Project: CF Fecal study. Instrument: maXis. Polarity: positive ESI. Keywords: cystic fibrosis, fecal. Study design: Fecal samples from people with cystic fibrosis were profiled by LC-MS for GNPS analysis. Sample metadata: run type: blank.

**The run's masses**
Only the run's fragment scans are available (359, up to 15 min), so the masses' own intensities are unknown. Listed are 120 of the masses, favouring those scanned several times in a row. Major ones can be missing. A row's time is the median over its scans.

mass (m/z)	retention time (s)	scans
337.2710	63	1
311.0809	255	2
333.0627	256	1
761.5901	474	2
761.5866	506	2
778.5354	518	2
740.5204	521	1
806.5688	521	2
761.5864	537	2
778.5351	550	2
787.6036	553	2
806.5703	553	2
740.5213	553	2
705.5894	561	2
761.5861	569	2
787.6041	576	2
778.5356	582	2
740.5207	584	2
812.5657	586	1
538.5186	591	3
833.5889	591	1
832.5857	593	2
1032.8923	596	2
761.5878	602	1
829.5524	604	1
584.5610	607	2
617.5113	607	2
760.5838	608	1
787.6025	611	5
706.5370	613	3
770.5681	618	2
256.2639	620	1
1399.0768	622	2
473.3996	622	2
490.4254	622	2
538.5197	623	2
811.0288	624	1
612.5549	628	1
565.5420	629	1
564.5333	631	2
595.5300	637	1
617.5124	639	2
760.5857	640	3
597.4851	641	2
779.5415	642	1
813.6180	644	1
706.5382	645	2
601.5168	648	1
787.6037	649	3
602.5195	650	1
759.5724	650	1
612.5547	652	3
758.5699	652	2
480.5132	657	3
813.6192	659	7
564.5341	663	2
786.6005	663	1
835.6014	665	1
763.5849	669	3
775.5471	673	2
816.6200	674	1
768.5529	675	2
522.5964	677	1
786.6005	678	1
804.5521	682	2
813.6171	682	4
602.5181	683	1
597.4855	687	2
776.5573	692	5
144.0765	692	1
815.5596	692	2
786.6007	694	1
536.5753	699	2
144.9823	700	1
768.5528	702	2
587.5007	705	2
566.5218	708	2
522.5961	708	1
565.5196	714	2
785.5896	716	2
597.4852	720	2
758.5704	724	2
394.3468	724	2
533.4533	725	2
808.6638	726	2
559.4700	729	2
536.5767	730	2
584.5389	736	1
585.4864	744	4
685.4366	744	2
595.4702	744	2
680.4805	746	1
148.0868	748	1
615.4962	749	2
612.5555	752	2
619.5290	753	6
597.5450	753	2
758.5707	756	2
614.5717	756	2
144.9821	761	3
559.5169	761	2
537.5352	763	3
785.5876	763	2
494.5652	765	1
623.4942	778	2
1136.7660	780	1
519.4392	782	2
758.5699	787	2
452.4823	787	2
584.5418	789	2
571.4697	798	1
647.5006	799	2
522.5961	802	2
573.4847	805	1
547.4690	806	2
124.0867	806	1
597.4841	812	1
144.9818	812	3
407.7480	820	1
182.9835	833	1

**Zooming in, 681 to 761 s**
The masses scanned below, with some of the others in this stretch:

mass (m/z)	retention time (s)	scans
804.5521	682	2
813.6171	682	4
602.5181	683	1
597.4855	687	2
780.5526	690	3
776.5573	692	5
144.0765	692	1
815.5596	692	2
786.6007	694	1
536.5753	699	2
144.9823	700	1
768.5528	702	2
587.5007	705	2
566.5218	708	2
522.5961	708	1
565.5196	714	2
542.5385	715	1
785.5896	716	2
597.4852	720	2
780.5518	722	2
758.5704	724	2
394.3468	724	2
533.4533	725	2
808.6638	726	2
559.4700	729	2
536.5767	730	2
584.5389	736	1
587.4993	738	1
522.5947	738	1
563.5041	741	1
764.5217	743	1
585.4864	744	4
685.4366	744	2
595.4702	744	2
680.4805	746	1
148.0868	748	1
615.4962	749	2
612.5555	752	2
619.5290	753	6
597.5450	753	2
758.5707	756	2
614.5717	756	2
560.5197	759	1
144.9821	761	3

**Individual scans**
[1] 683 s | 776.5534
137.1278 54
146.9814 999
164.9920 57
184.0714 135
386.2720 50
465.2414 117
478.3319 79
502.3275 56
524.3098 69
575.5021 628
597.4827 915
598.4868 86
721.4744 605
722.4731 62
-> Ion formula probably C45H79NO7P+.

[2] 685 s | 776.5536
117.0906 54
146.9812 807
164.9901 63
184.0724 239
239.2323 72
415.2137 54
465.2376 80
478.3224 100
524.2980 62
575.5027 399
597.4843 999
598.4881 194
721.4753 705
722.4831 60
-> Ion formula probably C45H79NO7P+.
Fragment ions:
  117.0906 = C6H13O2+
  465.2376 = C25H38O6P+
  478.3224 = C28H47O4P+•
  575.5027 = C37H67O4+

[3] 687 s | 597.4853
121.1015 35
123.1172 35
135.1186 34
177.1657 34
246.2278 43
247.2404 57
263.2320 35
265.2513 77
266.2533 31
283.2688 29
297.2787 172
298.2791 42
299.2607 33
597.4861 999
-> Ion formula probably C39H65O4+. Another ion of the same compound would help confirm this.
Fragment ions:
  121.1015 = C9H13+
  123.1172 = C9H15+
  247.2404 = C18H31+
  265.2513 = C18H33O+
  297.2787 = C19H37O2+
  597.4861 = precursor

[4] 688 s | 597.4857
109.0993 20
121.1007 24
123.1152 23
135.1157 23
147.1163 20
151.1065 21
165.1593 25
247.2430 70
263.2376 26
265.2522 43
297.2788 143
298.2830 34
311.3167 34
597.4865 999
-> Small ions: 147.1163 C11H15+, 121.1007 C9H13+.

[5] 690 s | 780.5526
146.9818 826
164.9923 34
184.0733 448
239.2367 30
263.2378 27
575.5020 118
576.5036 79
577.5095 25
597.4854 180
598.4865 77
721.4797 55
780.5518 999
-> Tentatively the lipid PC 34:2 (C42H80NO8P, [M+Na]+).
Fragment ions:
  146.9818 = C2H5NaO4P+
  164.9923 = C2H7NaO5P+
  721.4797 = C39H71NaO8P+ (C3H9N lost)
  780.5518 = precursor

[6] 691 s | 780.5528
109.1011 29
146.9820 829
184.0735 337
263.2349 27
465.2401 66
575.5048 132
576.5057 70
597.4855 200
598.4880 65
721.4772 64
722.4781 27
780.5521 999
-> Tentatively the lipid PC 34:2 (C42H80NO8P, [M+Na]+).
Fragment ions:
  146.9820 = C2H5NaO4P+
  465.2401 = C23H39NaO6P+
  575.5048 = C37H67O4+
  721.4772 = C39H71NaO8P+ (C3H9N lost)
  780.5521 = precursor

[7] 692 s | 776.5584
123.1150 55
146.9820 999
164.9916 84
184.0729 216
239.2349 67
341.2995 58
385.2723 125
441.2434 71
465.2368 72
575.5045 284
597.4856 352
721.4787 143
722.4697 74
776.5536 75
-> Ion formula probably C45H79NO7P+. The call may need more than this one scan. Much of the strong signal is not assigned to this ion.

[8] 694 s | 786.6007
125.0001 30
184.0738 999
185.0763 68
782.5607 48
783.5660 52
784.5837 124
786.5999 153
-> Fragments are those of a phosphatidylcholine. Mass fits PC 36:2, C44H84NO8P, as [M+H]+.

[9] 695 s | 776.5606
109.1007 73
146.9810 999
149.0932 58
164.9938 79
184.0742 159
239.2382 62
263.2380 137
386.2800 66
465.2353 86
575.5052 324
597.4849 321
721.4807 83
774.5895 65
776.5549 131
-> Ion formula probably C45H79NO7P+.

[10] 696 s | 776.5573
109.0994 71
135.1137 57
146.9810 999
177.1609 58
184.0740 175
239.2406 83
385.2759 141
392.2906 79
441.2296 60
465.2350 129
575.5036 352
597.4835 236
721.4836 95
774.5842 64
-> Ion formula probably C45H79NO7P+. The call may need more than this one scan.

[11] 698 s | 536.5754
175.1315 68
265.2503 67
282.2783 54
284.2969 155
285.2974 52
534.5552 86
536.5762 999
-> Ion formula probably C36H74NO+. This scan alone may not settle the call.

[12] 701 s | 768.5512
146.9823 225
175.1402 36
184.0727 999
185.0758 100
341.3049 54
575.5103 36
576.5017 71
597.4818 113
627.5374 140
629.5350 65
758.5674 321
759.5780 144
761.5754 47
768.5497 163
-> Ion formula C43H79NO8P+; adduct and structure open.
Fragment ions:
  341.3049 = C21H41O3+
  597.4818 = C32H70O7P+
  627.5374 = C41H71O4+
  768.5497 = precursor

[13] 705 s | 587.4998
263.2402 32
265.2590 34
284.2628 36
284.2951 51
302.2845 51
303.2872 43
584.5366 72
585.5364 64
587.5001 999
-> Ion formula probably C36H68NaO4+. Another ion of the same compound would help confirm this.

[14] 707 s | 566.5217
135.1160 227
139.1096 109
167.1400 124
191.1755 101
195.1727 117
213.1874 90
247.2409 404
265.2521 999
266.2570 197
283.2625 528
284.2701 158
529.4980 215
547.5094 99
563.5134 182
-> Ion formula probably C36H69O4+. The selected precursor is its M+1 isotope peak.

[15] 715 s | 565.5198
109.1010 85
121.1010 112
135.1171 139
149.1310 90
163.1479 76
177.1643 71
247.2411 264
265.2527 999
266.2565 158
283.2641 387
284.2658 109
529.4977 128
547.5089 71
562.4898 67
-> Ion formula C36H69O4+; adduct and structure open.
Fragment ions:
  109.1010 = C8H13+
  121.1010 = C9H13+
  135.1171 = C10H15+
  163.1479 = C12H19+
  177.1643 = C13H21+
  247.2411 = C18H31+
  265.2527 = C18H33O+
  283.2641 = C18H35O2+
  529.4977 = C36H65O2+ (2 H2O lost)
  547.5089 = C36H67O3+ (H2O lost)

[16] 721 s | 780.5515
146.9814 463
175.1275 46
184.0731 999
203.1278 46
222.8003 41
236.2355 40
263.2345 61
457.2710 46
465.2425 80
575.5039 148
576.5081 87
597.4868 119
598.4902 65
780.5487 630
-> Ion formula probably C42H80NNaO8P+. Likely class: Glycerophospholipids.
Fragment ions:
  146.9814 = C2H5NaO4P+
  203.1278 = C10H19O4+
  263.2345 = C16H32NaO+
  598.4902 = C33H70NNaO4P+
  780.5487 = precursor

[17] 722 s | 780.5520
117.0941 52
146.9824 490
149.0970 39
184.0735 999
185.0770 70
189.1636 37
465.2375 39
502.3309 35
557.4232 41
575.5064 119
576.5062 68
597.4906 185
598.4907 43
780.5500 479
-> Ion formula probably C42H80NNaO8P+.
Fragment ions:
  146.9824 = C2H5NaO4P+
  597.4906 = C39H65O4+
  598.4907 = C33H70NNaO4P+
  780.5500 = precursor

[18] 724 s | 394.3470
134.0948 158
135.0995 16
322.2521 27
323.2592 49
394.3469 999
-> Ion formula C28H44N+; adduct and structure open. This scan alone may not settle the call.

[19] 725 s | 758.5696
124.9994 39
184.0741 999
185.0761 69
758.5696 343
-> [M+H]+ of PC 34:2, C42H80NO8P.

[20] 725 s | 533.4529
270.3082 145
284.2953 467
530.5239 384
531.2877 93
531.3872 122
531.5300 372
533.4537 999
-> Ion formula probably C32H62NaO4+. Another ion of the same compound would help confirm this. Much of the strong signal is not assigned to this ion.

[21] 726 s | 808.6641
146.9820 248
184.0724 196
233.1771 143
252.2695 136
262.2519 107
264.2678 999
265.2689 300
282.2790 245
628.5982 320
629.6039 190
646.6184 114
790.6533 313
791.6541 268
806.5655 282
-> Lipid: HexCer 18:1;O2/24:2 (C48H89NO8, [M+H]+).
Fragment ions:
  233.1771 = C15H23NO+•
  252.2695 = C17H34N+
  262.2519 = C18H32N+
  264.2678 = C18H34N+
  282.2790 = C18H36NO+
  790.6533 = C48H88NO7+ (H2O lost)

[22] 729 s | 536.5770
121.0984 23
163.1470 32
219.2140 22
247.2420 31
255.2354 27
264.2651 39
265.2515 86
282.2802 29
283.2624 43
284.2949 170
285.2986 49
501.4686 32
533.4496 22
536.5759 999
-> C36H74NO+; most likely C36H73NO as [M+H]+. No structure assigned.

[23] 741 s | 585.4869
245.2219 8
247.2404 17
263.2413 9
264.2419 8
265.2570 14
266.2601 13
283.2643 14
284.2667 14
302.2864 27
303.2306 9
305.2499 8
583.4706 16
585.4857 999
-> Ion formula probably C36H66NaO4+. Another ion of the same compound would help confirm this.

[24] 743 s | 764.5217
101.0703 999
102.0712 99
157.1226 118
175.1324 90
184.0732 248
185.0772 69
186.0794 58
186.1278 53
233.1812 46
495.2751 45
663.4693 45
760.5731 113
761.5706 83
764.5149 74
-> Ion formula C43H75NO8P+; adduct and structure open. Much of the strong signal is not assigned to this ion.

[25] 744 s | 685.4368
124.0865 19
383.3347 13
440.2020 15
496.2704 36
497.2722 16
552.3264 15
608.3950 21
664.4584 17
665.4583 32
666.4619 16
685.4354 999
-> Ion formula probably C42H63NaO4P+. Another ion of the same compound would help confirm this.

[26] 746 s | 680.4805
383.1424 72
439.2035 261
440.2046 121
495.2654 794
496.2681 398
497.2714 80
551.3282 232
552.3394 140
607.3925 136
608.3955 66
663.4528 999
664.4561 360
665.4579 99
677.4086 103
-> [M+NH4]+ of C42H63O4P, probably Tris(2,4-di-tert-butylphenyl)phosphate, CC(C)(C)c1ccc(OP(=O)(Oc2ccc(C(C)(C)C)cc2C(C)(C)C)Oc2ccc(C(C)(C)C)cc2C(C)(C)C)c(C(C)(C)C)c1.
Structure candidates for C42H63O4P [M+NH4]+, most likely first:
  Tris(2,4-di-tert-butylphenyl)phosphate, CC(C)(C)c1ccc(OP(=O)(Oc2ccc(C(C)(C)C)cc2C(C)(C)C)Oc2ccc(C(C)(C)C)cc2C(C)(C)C)c(C(C)(C)C)c1: 78%
  not listed: 22%
Fragment ions:
  383.1424 = C22H24O4P+
  439.2035 = C26H32O4P+
  495.2654 = C30H40O4P+
  551.3282 = C34H48O4P+
  607.3925 = C38H56O4P+ (C4H11N lost)
  663.4528 = C42H64O4P+ (NH3 lost)

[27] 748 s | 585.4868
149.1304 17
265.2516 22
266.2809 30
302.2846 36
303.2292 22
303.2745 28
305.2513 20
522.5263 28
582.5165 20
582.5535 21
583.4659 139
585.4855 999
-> Ion formula probably C36H66NaO4+. Another ion of the same compound would help confirm this.

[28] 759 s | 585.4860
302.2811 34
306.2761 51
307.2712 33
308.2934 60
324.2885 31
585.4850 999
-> Ion formula C36H66NaO4+; adduct and structure open. Another ion of the same compound would help confirm this.

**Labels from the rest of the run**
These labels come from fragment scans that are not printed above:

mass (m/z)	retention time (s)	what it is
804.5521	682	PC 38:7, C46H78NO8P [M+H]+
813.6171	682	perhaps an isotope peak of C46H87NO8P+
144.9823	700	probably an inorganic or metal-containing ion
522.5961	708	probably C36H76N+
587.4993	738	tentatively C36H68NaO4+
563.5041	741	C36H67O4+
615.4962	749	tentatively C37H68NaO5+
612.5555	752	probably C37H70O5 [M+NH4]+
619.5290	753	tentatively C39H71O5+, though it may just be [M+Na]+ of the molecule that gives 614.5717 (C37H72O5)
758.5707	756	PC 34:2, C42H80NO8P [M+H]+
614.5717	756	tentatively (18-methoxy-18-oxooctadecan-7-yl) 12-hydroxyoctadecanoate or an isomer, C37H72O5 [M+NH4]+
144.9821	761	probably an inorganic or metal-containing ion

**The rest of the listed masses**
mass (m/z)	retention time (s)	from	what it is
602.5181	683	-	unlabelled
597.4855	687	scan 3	tentatively C39H65O4+
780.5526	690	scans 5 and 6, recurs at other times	tentatively PC 34:2, C42H80NO8P [M+Na]+ (perhaps background, or a peak's tail)
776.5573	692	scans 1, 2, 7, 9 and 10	tentatively C45H79NO7P+
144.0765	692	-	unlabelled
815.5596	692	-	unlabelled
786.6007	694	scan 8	PC 36:2, C44H84NO8P [M+H]+
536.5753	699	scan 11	tentatively C36H74NO+
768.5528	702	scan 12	C43H79NO8P+
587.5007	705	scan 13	tentatively C36H68NaO4+
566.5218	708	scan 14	perhaps an isotope peak of C36H69O4+
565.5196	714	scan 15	C36H69O4+
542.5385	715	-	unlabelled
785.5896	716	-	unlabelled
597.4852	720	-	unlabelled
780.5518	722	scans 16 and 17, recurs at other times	tentatively C42H80NNaO8P+ (perhaps background, or a peak's tail)
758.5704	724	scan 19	PC 34:2, C42H80NO8P [M+H]+
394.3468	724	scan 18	probably C28H44N+
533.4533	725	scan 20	tentatively C32H62NaO4+ (the spectrum may be mixed)
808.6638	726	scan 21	HexCer 18:1;O2/24:2, C48H89NO8 [M+H]+
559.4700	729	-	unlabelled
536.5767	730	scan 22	probably C36H73NO [M+H]+
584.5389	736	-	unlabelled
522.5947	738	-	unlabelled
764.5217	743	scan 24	probably C43H75NO8P+ (the spectrum may be mixed)
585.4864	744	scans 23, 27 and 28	tentatively C36H66NaO4+
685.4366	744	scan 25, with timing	probably [M+Na]+ of the molecule that gives 680.4805 (likely Tris(2,4-di-tert-butylphenyl)phosphate), usually a lab contaminant
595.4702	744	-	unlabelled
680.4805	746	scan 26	likely Tris(2,4-di-tert-butylphenyl)phosphate, C42H63O4P [M+NH4]+, usually a lab contaminant
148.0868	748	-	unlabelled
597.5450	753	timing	probably [M+H]+ of the molecule that gives 614.5717 (C37H72O5)
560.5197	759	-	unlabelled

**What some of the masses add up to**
- At 746 s, 2 masses probably come from one molecule, likely Tris(2,4-di-tert-butylphenyl)phosphate (C42H63O4P), usually a lab contaminant: 680.4805 [M+NH4]+ and 685.4366 [M+Na]+.
- At 756 s, 2 masses probably come from one molecule, tentatively (18-methoxy-18-oxooctadecan-7-yl) 12-hydroxyoctadecanoate or an isomer (C37H72O5): 614.5717 [M+NH4]+ and 597.5450 [M+H]+.